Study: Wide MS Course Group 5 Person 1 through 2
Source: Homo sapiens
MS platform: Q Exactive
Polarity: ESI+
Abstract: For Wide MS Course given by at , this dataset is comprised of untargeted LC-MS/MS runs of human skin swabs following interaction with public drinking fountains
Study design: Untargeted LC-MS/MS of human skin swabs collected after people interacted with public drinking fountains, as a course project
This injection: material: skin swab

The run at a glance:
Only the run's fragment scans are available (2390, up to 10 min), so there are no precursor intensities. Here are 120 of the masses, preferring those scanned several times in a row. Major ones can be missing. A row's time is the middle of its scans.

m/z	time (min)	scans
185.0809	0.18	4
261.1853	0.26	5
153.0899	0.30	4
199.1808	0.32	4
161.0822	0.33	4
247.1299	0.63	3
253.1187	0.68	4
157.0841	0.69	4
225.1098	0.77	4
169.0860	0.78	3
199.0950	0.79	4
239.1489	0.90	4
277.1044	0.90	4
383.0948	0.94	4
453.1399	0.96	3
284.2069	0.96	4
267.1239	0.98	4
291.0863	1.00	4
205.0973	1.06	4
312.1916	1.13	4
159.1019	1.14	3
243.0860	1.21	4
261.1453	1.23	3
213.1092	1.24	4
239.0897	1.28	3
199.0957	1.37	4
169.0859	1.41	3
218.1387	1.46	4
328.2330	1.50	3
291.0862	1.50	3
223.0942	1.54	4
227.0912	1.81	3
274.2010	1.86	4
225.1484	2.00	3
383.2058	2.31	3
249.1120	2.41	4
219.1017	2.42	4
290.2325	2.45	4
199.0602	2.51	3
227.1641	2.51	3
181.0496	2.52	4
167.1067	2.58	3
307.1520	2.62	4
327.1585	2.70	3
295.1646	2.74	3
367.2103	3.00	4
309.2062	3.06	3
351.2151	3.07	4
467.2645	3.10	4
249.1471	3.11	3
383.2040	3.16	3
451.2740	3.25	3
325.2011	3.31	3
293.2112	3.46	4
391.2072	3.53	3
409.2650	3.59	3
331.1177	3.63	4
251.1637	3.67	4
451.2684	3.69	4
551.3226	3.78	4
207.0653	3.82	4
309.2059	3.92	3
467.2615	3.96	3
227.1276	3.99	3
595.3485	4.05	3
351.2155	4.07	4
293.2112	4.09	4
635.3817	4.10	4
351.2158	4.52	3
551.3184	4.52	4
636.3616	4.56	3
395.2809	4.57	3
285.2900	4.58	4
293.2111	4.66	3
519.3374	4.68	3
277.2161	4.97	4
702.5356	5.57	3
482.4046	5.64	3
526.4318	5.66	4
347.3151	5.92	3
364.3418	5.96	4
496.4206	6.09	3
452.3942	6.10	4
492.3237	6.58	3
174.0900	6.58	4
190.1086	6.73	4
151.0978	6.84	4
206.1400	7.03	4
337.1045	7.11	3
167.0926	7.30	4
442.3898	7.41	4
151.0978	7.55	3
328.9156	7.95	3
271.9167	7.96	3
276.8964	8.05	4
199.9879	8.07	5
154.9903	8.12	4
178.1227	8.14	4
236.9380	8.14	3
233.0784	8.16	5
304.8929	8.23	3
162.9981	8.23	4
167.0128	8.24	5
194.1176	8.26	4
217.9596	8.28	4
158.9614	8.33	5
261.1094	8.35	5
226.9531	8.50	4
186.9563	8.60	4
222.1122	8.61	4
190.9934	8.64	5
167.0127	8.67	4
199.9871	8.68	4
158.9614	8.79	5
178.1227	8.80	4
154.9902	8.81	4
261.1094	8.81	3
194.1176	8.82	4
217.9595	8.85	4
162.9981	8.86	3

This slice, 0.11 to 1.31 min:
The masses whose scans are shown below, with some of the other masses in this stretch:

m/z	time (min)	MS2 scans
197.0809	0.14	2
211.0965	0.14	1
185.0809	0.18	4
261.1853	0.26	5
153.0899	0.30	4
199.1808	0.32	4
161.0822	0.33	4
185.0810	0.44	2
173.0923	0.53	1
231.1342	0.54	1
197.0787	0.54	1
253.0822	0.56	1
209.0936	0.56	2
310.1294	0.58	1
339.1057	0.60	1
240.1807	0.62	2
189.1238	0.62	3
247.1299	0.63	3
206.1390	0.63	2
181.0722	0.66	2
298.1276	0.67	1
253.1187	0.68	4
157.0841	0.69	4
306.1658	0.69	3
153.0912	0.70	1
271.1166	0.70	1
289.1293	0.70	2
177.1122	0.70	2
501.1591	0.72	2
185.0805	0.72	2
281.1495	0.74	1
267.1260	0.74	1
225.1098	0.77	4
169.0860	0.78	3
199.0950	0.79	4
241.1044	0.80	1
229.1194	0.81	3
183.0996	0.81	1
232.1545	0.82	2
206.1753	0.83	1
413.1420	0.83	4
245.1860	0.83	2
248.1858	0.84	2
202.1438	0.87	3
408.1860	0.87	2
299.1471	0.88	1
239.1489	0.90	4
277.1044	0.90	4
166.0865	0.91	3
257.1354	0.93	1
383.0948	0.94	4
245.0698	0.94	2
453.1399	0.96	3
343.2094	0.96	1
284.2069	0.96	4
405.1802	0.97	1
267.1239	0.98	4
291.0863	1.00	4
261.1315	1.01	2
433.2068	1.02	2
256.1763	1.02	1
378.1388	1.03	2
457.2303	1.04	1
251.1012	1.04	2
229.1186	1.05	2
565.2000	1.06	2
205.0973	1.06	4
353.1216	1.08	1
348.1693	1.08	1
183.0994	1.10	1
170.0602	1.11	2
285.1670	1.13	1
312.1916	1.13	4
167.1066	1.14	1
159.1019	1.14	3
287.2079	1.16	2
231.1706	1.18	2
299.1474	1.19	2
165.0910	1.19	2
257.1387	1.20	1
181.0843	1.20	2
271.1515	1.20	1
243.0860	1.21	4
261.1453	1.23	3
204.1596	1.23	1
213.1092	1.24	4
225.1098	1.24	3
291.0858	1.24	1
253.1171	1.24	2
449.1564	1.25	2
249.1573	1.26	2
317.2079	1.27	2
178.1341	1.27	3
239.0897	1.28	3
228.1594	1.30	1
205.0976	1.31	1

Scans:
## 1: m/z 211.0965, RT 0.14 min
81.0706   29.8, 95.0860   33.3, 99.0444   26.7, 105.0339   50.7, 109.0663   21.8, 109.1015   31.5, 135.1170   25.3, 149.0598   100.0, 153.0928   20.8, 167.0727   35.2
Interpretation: Ion formula C11H15O4+; adduct and structure open.
Peak formulas, by exact mass:
  m/z 81.0706 C6H9+
  m/z 95.0860 C7H11+
  m/z 99.0444 C5H7O2+
  m/z 105.0339 C7H5O+
  m/z 109.1015 C8H13+
  m/z 149.0598 C9H9O2+

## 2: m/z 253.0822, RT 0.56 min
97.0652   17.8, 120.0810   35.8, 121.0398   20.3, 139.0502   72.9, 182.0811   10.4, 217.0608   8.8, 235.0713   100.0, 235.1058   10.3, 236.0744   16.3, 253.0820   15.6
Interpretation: C11H13N2O5+; most likely C11H12N2O5 as [M+H]+. No structure assigned.
Structure candidates for C11H12N2O5 [M+H]+, most likely first:
  O=C(O)CCCC(=O)Nc1ncccc1C(=O)O (in silico): 15%
  other: 85%
Peak formulas, by exact mass:
  m/z 97.0652 C6H9O+
  m/z 120.0810 C8H10N+
  m/z 121.0398 C6H5N2O+
  m/z 139.0502 C6H7N2O2+
  m/z 182.0811 C9H12NO3+
  m/z 217.0608 C11H9N2O3+
  m/z 235.0713 C11H11N2O4+
  m/z 253.0820 precursor

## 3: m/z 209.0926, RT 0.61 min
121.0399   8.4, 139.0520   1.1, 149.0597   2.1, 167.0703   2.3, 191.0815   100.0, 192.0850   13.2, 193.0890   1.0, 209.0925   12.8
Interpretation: Ion formula probably C10H13N2O3+.
Peak formulas, by exact mass:
  m/z 121.0399 C6H5N2O+
  m/z 191.0815 C10H11N2O2+
  m/z 209.0925 precursor

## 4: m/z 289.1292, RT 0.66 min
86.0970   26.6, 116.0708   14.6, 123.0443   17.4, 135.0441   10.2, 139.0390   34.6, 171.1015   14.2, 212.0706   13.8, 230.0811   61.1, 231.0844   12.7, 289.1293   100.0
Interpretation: Ion formula C14H17N4O3+; adduct and structure open.
Peak formulas, by exact mass:
  m/z 86.0970 C5H12N+
  m/z 116.0708 C5H10NO2+
  m/z 123.0443 C7H7O2+
  m/z 135.0441 C8H7O2+
  m/z 139.0390 C7H7O3+
  m/z 212.0706 C13H10NO2+
  m/z 230.0811 C13H12NO3+
  m/z 289.1293 precursor

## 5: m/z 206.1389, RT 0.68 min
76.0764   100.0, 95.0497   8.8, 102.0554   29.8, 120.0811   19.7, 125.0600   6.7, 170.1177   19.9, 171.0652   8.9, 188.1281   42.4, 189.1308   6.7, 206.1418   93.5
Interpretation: Formula C9H19NO4, ion [M+H]+. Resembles Dexpanthenol (C(O)(C(=O)NCCCO)C(C)(C)CO) but not peak for peak; possibly an isomer.
Peak formulas, by exact mass:
  m/z 76.0764 C3H10NO+
  m/z 95.0497 C6H7O+
  m/z 102.0554 C4H8NO2+
  m/z 170.1177 C9H16NO2+
  m/z 188.1281 C9H18NO3+

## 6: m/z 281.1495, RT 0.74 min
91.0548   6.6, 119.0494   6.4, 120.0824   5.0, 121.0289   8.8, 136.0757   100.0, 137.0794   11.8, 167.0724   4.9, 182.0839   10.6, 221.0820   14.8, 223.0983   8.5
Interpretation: C14H21N2O4+; most likely C14H20N2O4 as [M+H]+. No structure assigned. Likely class: Carboxylic acids and derivatives.
Peak formulas, by exact mass:
  m/z 91.0548 C7H7+
  m/z 119.0494 C8H7O+
  m/z 121.0289 C7H5O2+
  m/z 136.0757 C8H10NO+
  m/z 182.0839 C12H10N2+•
  m/z 221.0820 C12H13O4+

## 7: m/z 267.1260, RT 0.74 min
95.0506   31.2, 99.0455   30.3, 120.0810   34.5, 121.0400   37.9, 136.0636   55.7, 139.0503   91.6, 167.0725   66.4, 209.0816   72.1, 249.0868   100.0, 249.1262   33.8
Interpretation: Small ions: 120.0810 C8H10N+.

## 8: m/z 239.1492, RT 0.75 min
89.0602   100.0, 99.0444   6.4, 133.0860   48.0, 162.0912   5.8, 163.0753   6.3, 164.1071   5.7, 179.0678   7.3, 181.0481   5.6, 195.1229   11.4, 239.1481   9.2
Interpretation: [M+H]+ of C10H22O6, probably pentaethylene glycol, OCCOCCOCCOCCOCCO. Likely class: Organooxygen compounds.
Structure candidates for C10H22O6 [M+H]+, most likely first:
  pentaethylene glycol, OCCOCCOCCOCCOCCO: 76%
  other: 24%
Peak formulas, by exact mass:
  m/z 89.0602 C4H9O2+ (piece *CCOCCO)
  m/z 99.0444 C5H7O2+
  m/z 133.0860 C6H13O3+ (piece *CCOCCOCCO)
  m/z 195.1229 C8H19O5+
  m/z 239.1481 precursor

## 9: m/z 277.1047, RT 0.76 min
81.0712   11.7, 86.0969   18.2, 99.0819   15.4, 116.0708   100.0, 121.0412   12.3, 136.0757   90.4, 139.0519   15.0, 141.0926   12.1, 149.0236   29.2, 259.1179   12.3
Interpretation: Appears at about the same time as scan 8, and the two masses fit one molecule, C10H22O6, as [M+H]+ there and [M+K]+ here. Going by this scan only: Small ions: 136.0757 C8H10NO+, 116.0708 C5H10NO2+, 86.0969 C5H12N+.

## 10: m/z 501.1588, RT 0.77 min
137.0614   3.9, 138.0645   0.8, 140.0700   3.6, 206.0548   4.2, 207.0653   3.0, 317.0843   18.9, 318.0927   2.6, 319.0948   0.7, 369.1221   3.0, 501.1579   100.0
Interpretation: [M+Na]+ of C20H30O13; a weak lead is COc1cc(OC)c(OC2OC(COC3OCC(O)(CO)C3O)C(O)C(O)C2O)c(OC)c1 or something close to it. Likely class: Organooxygen compounds.
Peak formulas, by exact mass:
  m/z 206.0548 C9H11NaO4+•
  m/z 207.0653 C11H11O4+
  m/z 317.0843 C11H18NaO9+
  m/z 501.1579 precursor

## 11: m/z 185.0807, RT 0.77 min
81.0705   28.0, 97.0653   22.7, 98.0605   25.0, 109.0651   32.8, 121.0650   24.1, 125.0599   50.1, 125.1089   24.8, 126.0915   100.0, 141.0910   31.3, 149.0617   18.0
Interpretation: C9H13O4+; most likely C9H12O4 as [M+H]+. No structure assigned.
Structure candidates for C9H12O4 [M+H]+, most likely first:
  Vanylglycol, COc1cc(C(O)CO)ccc1O: 13%
  other: 87%
Peak formulas, by exact mass:
  m/z 81.0705 C6H9+
  m/z 97.0653 C6H9O+
  m/z 109.0651 C7H9O+
  m/z 121.0650 C8H9O+
  m/z 125.0599 C7H9O2+
  m/z 141.0910 C8H13O2+

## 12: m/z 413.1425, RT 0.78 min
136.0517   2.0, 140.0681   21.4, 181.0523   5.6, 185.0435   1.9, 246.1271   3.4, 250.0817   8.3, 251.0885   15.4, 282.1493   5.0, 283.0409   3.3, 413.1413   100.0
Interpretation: Ion formula C17H26NaO10+; adduct and structure open. This scan alone may not settle the call.

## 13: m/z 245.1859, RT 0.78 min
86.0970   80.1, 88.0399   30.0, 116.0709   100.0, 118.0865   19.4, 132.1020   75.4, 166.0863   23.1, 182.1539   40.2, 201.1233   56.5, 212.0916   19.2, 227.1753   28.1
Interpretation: C12H25N2O3+; most likely C12H24N2O3 as [M+H]+. No structure assigned. Likely class: Carboxylic acids and derivatives.
Peak formulas, by exact mass:
  m/z 86.0970 C5H12N+
  m/z 88.0399 C3H6NO2+
  m/z 116.0709 C5H10NO2+
  m/z 118.0865 C5H12NO2+
  m/z 132.1020 C6H14NO2+
  m/z 182.1539 C11H20NO+
  m/z 201.1233 C9H17N2O3+
  m/z 227.1753 C12H23N2O2+

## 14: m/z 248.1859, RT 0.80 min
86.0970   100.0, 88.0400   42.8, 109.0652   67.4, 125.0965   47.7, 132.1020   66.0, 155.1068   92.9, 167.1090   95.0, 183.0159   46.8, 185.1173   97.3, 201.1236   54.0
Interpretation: Ion formula probably C12H26NO4+.

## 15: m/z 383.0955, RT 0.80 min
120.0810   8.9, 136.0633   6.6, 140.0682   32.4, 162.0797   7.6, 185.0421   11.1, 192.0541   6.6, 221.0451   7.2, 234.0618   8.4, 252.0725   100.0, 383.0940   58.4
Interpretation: Ion formula probably C15H20NaO10+. Much of the strong signal is not assigned to this ion.

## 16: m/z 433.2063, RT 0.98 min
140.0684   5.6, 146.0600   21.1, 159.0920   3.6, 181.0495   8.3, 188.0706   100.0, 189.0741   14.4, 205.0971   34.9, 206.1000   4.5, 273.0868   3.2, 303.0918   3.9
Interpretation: C21H29N4O6+; most likely C21H28N4O6 as [M+H]+. No structure assigned.
Peak formulas, by exact mass:
  m/z 146.0600 C9H8NO+
  m/z 181.0495 C9H9O4+
  m/z 188.0706 C11H10NO2+
  m/z 205.0971 C11H13N2O2+

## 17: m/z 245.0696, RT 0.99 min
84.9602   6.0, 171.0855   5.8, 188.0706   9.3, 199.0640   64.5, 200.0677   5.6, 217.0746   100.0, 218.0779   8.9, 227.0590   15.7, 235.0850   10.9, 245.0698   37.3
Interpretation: Likely metal adduct ion.

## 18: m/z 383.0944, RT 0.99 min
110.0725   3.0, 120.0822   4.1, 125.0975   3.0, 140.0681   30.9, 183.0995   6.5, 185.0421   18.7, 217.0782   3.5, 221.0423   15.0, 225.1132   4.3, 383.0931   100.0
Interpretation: Losses from the precursor: C6H10O5 to 221.0423.

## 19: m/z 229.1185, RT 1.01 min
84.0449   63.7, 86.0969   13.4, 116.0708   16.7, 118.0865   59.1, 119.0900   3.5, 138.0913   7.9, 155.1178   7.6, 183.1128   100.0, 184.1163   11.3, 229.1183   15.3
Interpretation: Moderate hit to Pyroglutamylvaline, C1(=O)CCC(C(=O)NC(C(=O)O)C(C)C)N1; C10H16N2O4 as [M+H]+. The formula is firmer than the structure.
Peak formulas, by exact mass:
  m/z 84.0449 C4H6NO+
  m/z 86.0969 C5H12N+
  m/z 116.0708 C5H10NO2+
  m/z 118.0865 C5H12NO2+
  m/z 138.0913 C8H12NO+
  m/z 155.1178 C8H15N2O+
  m/z 183.1128 C9H15N2O2+
  m/z 229.1183 precursor

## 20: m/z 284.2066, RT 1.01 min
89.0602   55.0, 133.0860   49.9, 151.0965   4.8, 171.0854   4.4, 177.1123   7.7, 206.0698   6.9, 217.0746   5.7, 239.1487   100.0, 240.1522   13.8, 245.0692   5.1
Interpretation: C12H30NO6+; most likely C12H26O6 as [M+NH4]+. No structure assigned. This scan alone may not settle the call.
Peak formulas, by exact mass:
  m/z 89.0602 C4H9O2+
  m/z 133.0860 C6H13O3+
  m/z 151.0965 C6H15O4+
  m/z 239.1487 C10H23O6+

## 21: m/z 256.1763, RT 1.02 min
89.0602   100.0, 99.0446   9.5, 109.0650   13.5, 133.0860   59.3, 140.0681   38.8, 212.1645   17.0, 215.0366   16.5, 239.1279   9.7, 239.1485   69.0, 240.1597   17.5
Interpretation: [M+NH4]+ of C10H22O6, probably pentaethylene glycol, OCCOCCOCCOCCOCCO. Likely class: Organooxygen compounds.
Structure candidates for C10H22O6 [M+NH4]+, most likely first:
  pentaethylene glycol, OCCOCCOCCOCCOCCO: 79%
  other: 21%
Peak formulas, by exact mass:
  m/z 89.0602 C4H9O2+ (piece *CCOCCO)
  m/z 99.0446 C5H7O2+
  m/z 109.0650 C7H9O+
  m/z 133.0860 C6H13O3+ (piece *CCOCCOCCO)
  m/z 239.1485 C10H23O6+

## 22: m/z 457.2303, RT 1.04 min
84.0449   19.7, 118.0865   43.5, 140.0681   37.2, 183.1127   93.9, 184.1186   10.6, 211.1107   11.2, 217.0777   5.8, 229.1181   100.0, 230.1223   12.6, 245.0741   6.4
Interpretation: Elutes with scan 19, and the two masses fit one molecule, C10H16N2O4, as [M+H]+ there and [2M+H]+ here. That would make the ion C20H33N4O8+.
Peak formulas, by exact mass:
  m/z 84.0449 C4H6NO+
  m/z 118.0865 C5H12NO2+
  m/z 183.1127 C9H15N2O2+
  m/z 211.1107 C13H13N3+•
  m/z 229.1181 C10H17N2O4+
  m/z 245.0741 C4H13N4O8+

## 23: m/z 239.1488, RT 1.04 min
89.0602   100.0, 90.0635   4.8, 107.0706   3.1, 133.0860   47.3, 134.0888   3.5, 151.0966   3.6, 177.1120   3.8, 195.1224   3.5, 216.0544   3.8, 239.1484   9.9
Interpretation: [M+H]+ of C10H22O6, probably pentaethylene glycol, OCCOCCOCCOCCOCCO.
Structure candidates for C10H22O6 [M+H]+, most likely first:
  pentaethylene glycol, OCCOCCOCCOCCOCCO: 87%
  other: 13%
Peak formulas, by exact mass:
  m/z 89.0602 C4H9O2+ (piece *CCOCCO)
  m/z 133.0860 C6H13O3+ (piece *CCOCCOCCO)
  m/z 239.1484 precursor

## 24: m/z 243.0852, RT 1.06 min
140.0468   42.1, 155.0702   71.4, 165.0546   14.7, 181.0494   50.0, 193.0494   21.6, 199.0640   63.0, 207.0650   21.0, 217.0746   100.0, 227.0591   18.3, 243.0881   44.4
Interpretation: Ion formula probably C11H15O6+. This scan alone may not settle the call.
Structure candidates for C11H14O6 [M+H]+, most likely first:
  2,3-dihydroxy-1-(4-hydroxy-3,5-dimethoxyphenyl)propan-1-one, COc1cc(C(=O)C(O)CO)cc(OC)c1O: 26%
  other: 74%
Peak formulas, by exact mass:
  m/z 140.0468 C7H8O3+•
  m/z 155.0702 C8H11O3+
  m/z 165.0546 C9H9O3+
  m/z 181.0494 C9H9O4+
  m/z 193.0494 C10H9O4+
  m/z 207.0650 C11H11O4+
  m/z 243.0881 precursor

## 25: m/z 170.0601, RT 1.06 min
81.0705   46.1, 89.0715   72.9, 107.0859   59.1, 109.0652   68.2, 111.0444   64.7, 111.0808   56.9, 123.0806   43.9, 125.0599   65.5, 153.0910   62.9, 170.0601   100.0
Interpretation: Ion formula C11H8NO+; adduct and structure open. This ion alone may not settle the call. Much of the strong signal is not assigned to this ion.

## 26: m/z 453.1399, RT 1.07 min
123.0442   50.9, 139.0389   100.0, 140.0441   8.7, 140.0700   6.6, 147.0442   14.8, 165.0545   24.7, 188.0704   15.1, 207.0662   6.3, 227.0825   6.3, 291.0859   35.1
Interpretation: C21H25O11+; most likely C21H24O11 as [M+H]+. No structure assigned.
Structure candidates for C21H24O11 [M+H]+, most likely first:
  Catechin 7-O-glucopyranoside, OCC1OC(Oc2cc(O)c3c(c2)OC(c2ccc(O)c(O)c2)C(O)C3)C(O)C(O)C1O: 50%
  Catechin-5-O-glucoside, OCC1OC(Oc2cc(O)cc3c2CC(O)C(c2ccc(O)c(O)c2)O3)C(O)C(O)C1O: 17%
  Catechin 4'-O-glucopyranoside, OCC1OC(Oc2ccc(C3Oc4cc(O)cc(O)c4CC3O)cc2O)C(O)C(O)C1O: 7%
  Catechin 3'-glucoside, OCC1OC(Oc2cc(C3Oc4cc(O)cc(O)c4CC3O)ccc2O)C(O)C(O)C1O: 5%
  other: 21%
Peak formulas, by exact mass:
  m/z 123.0442 C7H7O2+
  m/z 139.0389 C7H7O3+
  m/z 147.0442 C9H7O2+
  m/z 165.0545 C9H9O3+
  m/z 207.0662 C11H11O4+
  m/z 291.0859 C15H15O6+

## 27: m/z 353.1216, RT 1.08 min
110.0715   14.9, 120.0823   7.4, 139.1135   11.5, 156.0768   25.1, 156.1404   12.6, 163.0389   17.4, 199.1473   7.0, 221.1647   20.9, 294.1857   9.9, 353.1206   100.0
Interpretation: Small ions: 156.0768 C6H10N3O2+, 110.0715 C5H8N3+.

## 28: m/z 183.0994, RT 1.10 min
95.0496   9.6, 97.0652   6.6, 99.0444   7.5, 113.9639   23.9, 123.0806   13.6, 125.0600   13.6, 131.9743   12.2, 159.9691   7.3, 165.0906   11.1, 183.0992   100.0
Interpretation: Small ions: 125.0600 C7H9O2+.

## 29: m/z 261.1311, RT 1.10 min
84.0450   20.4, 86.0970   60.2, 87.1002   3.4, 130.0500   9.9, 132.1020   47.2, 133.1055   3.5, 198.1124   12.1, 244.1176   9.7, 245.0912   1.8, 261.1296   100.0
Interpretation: Elutes with scan 21, and the two masses fit one molecule, C10H22O6, as [M+NH4]+ there and [M+Na]+ here. From this scan alone: Small ions: 132.1020 C6H14NO2+, 86.0970 C5H12N+, 84.0450 C4H6NO+.

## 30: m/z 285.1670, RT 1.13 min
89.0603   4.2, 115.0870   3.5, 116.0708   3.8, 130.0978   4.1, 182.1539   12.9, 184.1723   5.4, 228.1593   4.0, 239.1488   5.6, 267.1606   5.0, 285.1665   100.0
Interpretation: Small ions: 130.0978 C5H12N3O+, 89.0603 C4H9O2+.

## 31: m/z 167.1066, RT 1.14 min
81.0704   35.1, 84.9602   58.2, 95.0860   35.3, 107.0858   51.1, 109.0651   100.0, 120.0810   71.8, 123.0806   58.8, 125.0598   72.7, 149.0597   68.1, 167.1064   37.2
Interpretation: Losses from the precursor: C3H6 to 125.0598, C2H4O2 to 107.0858. Small ions: 125.0598 C7H9O2+, 120.0810 C8H10N+, 109.0651 C7H9O+, 107.0858 C8H11+, 95.0860 C7H11+, 81.0704 C6H9+.

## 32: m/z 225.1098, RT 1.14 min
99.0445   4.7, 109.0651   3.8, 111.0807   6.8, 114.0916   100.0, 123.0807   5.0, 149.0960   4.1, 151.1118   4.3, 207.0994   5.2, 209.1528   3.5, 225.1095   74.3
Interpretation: Ion formula probably C10H18NaO4+. Much of the strong signal is not assigned to this ion.

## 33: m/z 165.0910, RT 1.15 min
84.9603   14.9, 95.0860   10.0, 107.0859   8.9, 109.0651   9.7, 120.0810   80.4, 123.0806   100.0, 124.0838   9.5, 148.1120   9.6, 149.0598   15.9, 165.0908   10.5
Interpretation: Small ions: 120.0810 C8H10N+, 109.0651 C7H9O+, 107.0859 C8H11+, 95.0860 C7H11+.

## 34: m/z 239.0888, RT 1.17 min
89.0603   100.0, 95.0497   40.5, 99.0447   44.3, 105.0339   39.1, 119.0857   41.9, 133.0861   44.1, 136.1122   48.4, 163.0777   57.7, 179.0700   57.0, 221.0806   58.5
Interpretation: Small ions: 133.0861 C6H13O3+, 99.0447 C5H7O2+, 95.0497 C6H7O+, 89.0603 C4H9O2+.

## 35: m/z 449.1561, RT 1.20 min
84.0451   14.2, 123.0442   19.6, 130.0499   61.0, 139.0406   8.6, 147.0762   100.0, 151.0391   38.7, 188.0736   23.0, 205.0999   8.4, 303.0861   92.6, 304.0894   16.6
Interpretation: C21H25N2O9+; most likely C21H24N2O9 as [M+H]+. No structure assigned.
Structure candidates for C21H24N2O9 [M+H]+, most likely first:
  NC(=O)CCC(NCc1c(O)cc(O)c2c1OC(c1ccc(O)c(O)c1)C(O)C2)C(=O)O (in silico): 15%
  other: 85%
Peak formulas, by exact mass:
  m/z 84.0451 C4H6NO+
  m/z 123.0442 C7H7O2+
  m/z 130.0499 C5H8NO3+
  m/z 147.0762 C5H11N2O3+
  m/z 151.0391 C8H7O3+
  m/z 303.0861 C16H15O6+

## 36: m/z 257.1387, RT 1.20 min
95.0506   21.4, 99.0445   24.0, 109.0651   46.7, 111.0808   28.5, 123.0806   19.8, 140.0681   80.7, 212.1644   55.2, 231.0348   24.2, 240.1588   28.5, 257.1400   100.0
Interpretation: Losses from the precursor: C6H10O4 to 111.0808. Small ions: 111.0808 C7H11O+, 109.0651 C7H9O+, 99.0445 C5H7O2+.

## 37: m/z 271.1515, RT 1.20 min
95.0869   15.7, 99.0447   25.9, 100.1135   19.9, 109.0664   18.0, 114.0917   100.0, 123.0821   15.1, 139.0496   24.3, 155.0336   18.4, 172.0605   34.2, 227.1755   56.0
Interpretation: Small ions: 114.0917 C6H12NO+.

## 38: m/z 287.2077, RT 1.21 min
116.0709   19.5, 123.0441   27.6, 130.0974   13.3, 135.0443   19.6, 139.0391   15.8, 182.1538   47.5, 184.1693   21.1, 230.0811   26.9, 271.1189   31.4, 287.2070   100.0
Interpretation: Ion formula probably C13H27N4O3+.

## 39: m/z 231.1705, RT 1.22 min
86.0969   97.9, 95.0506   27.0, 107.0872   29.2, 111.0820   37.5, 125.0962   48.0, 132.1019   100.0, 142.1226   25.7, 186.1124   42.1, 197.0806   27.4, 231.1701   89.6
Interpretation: C11H23N2O3+; most likely C11H22N2O3 as [M+H]+. No structure assigned.

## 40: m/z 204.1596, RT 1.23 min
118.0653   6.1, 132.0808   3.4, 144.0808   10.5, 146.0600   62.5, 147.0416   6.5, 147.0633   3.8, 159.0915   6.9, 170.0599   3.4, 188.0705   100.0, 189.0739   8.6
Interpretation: No confident match or formula.

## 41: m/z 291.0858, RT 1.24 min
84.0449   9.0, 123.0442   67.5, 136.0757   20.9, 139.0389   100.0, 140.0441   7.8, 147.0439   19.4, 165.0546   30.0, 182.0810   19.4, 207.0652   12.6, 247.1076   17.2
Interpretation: [M+H]+ of C15H14O6; best candidate, uncertain: epicatechin, Oc1cc(O)c2c(c1)OC(c1ccc(O)c(O)c1)C(O)C2.
Structure candidates for C15H14O6 [M+H]+, most likely first:
  epicatechin, Oc1cc(O)c2c(c1)OC(c1ccc(O)c(O)c1)C(O)C2: 61%
  Oc1cc(O)c(CC2OC2c2ccc(O)c(O)c2)c(O)c1: 3%
  2-(2,3-dihydroxyphenyl)-3,4-dihydro-2H-chromene-3,5,7-triol, Oc1cc(O)c2c(c1)OC(c1cccc(O)c1O)C(O)C2: 3%
  other: 33%
Peak formulas, by exact mass:
  m/z 123.0442 C7H7O2+
  m/z 139.0389 C7H7O3+
  m/z 147.0439 C9H7O2+
  m/z 165.0546 C9H9O3+
  m/z 207.0652 C11H11O4+

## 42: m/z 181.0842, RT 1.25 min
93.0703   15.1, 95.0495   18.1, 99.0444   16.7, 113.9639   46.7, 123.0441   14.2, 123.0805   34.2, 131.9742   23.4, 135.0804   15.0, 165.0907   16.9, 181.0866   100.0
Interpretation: Small ions: 135.0804 C9H11O+, 123.0441 C7H7O2+, 99.0444 C5H7O2+.

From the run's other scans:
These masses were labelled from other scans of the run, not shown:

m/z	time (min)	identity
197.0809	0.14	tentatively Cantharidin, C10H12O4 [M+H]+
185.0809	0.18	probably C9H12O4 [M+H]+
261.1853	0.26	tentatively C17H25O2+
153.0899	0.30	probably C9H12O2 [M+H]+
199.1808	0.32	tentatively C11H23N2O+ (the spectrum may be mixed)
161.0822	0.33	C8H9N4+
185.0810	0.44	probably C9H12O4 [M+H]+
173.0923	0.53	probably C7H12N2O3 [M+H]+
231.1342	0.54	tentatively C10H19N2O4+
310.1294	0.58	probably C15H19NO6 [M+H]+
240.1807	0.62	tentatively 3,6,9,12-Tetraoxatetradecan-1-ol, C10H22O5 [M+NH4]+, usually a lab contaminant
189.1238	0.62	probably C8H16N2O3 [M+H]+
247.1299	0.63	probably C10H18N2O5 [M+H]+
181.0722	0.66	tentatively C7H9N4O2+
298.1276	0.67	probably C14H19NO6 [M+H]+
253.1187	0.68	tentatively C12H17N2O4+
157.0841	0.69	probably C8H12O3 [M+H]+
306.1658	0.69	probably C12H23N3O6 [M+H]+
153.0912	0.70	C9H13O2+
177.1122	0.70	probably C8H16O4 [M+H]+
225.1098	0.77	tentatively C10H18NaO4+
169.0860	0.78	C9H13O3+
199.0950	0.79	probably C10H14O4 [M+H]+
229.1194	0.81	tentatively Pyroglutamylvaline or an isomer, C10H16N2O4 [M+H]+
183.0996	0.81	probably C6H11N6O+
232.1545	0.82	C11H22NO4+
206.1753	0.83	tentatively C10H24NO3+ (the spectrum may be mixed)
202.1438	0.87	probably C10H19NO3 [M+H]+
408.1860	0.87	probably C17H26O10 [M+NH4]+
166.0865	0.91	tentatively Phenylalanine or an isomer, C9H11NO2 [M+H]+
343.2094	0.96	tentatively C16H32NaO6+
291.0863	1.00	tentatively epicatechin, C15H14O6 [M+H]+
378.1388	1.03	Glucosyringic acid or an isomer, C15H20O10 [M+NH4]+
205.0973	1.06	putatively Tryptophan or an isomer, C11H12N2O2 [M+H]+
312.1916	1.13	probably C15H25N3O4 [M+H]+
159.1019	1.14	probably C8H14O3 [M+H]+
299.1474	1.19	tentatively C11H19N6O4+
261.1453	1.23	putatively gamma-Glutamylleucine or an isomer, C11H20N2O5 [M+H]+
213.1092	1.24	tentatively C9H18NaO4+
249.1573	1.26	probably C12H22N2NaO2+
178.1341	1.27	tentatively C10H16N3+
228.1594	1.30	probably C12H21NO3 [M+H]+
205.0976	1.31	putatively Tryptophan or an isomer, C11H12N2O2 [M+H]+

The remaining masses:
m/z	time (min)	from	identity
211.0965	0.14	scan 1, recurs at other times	C11H15O4+ (perhaps background, or a peak's tail)
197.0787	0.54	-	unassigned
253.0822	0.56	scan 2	probably C11H12N2O5 [M+H]+
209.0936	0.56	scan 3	tentatively C10H13N2O3+
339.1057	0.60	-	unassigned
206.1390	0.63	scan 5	tentatively Dexpanthenol or an isomer, C9H19NO4 [M+H]+
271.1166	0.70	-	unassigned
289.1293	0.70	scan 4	C14H17N4O3+
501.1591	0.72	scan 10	tentatively COc1cc(OC)c(OC2OC(COC3OCC(O)(CO)C3O)C(O)C(O)C2O)c(OC)c1 or an isomer, C20H30O13 [M+Na]+
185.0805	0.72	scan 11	probably C9H12O4 [M+H]+
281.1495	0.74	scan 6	probably C14H20N2O4 [M+H]+
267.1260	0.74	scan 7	unassigned
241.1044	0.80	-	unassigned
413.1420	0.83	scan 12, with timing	probably [M+Na]+ of the molecule that gives 408.1860 (C17H26O10)
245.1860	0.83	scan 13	probably C12H24N2O3 [M+H]+
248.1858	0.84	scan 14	tentatively C12H26NO4+
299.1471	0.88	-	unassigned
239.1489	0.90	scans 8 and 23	likely pentaethylene glycol, C10H22O6 [M+H]+, usually a lab contaminant
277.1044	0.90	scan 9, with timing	probably [M+K]+ of the molecule that gives 239.1489 (likely pentaethylene glycol), usually a lab contaminant
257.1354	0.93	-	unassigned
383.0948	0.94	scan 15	tentatively C15H20NaO10+ (the spectrum may be mixed)
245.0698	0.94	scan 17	probably a metal adduct ion
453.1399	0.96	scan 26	probably C21H24O11 [M+H]+
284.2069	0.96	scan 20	probably C12H26O6 [M+NH4]+
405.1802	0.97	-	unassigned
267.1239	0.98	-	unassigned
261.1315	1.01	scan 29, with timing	probably [M+Na]+ of the molecule that gives 256.1763 (likely pentaethylene glycol), usually a lab contaminant
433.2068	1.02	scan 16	probably C21H28N4O6 [M+H]+
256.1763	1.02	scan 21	likely pentaethylene glycol, C10H22O6 [M+NH4]+, usually a lab contaminant
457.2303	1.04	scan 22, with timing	probably [2M+H]+ of the molecule that gives 229.1186 (tentatively Pyroglutamylvaline or an isomer)
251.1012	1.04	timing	probably [M+Na]+ of the molecule that gives 229.1186 (tentatively Pyroglutamylvaline or an isomer)
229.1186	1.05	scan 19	tentatively Pyroglutamylvaline or an isomer, C10H16N2O4 [M+H]+
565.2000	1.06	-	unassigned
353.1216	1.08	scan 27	unassigned
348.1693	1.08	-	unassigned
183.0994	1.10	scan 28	unassigned
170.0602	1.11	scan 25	probably C11H8NO+ (the spectrum may be mixed)
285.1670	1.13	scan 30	unassigned
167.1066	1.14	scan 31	unassigned
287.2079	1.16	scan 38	tentatively C13H27N4O3+
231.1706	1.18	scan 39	probably C11H22N2O3 [M+H]+
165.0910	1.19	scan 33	unassigned
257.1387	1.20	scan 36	unassigned
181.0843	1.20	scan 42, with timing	probably [M+Na]+ of the molecule that gives 159.1019 (C8H14O3)
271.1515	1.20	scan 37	unassigned
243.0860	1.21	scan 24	tentatively C11H15O6+
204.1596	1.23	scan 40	unassigned
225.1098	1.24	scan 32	tentatively C10H18NaO4+ (the spectrum may be mixed)
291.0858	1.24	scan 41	tentatively epicatechin, C15H14O6 [M+H]+
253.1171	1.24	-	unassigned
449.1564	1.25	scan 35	probably C21H24N2O9 [M+H]+
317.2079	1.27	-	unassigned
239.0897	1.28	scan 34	unassigned

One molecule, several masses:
- At 0.87 min, 2 masses probably come from one molecule, C17H26O10: 408.1860 [M+NH4]+ and 413.1420 [M+Na]+.
- At 0.90 min, 2 masses probably come from one molecule, likely pentaethylene glycol (C10H22O6), usually a lab contaminant: 239.1489 [M+H]+ and 277.1044 [M+K]+.
- At 1.02 min, 2 masses probably come from one molecule, likely pentaethylene glycol (C10H22O6), usually a lab contaminant: 256.1763 [M+NH4]+ and 261.1315 [M+Na]+.
- At 1.05 min, 3 masses probably come from one molecule, tentatively Pyroglutamylvaline or an isomer (C10H16N2O4): 229.1186 [M+H]+, 251.1012 [M+Na]+ and 457.2303 [2M+H]+.
- At 1.14 min, 2 masses probably come from one molecule, C8H14O3: 159.1019 [M+H]+ and 181.0843 [M+Na]+.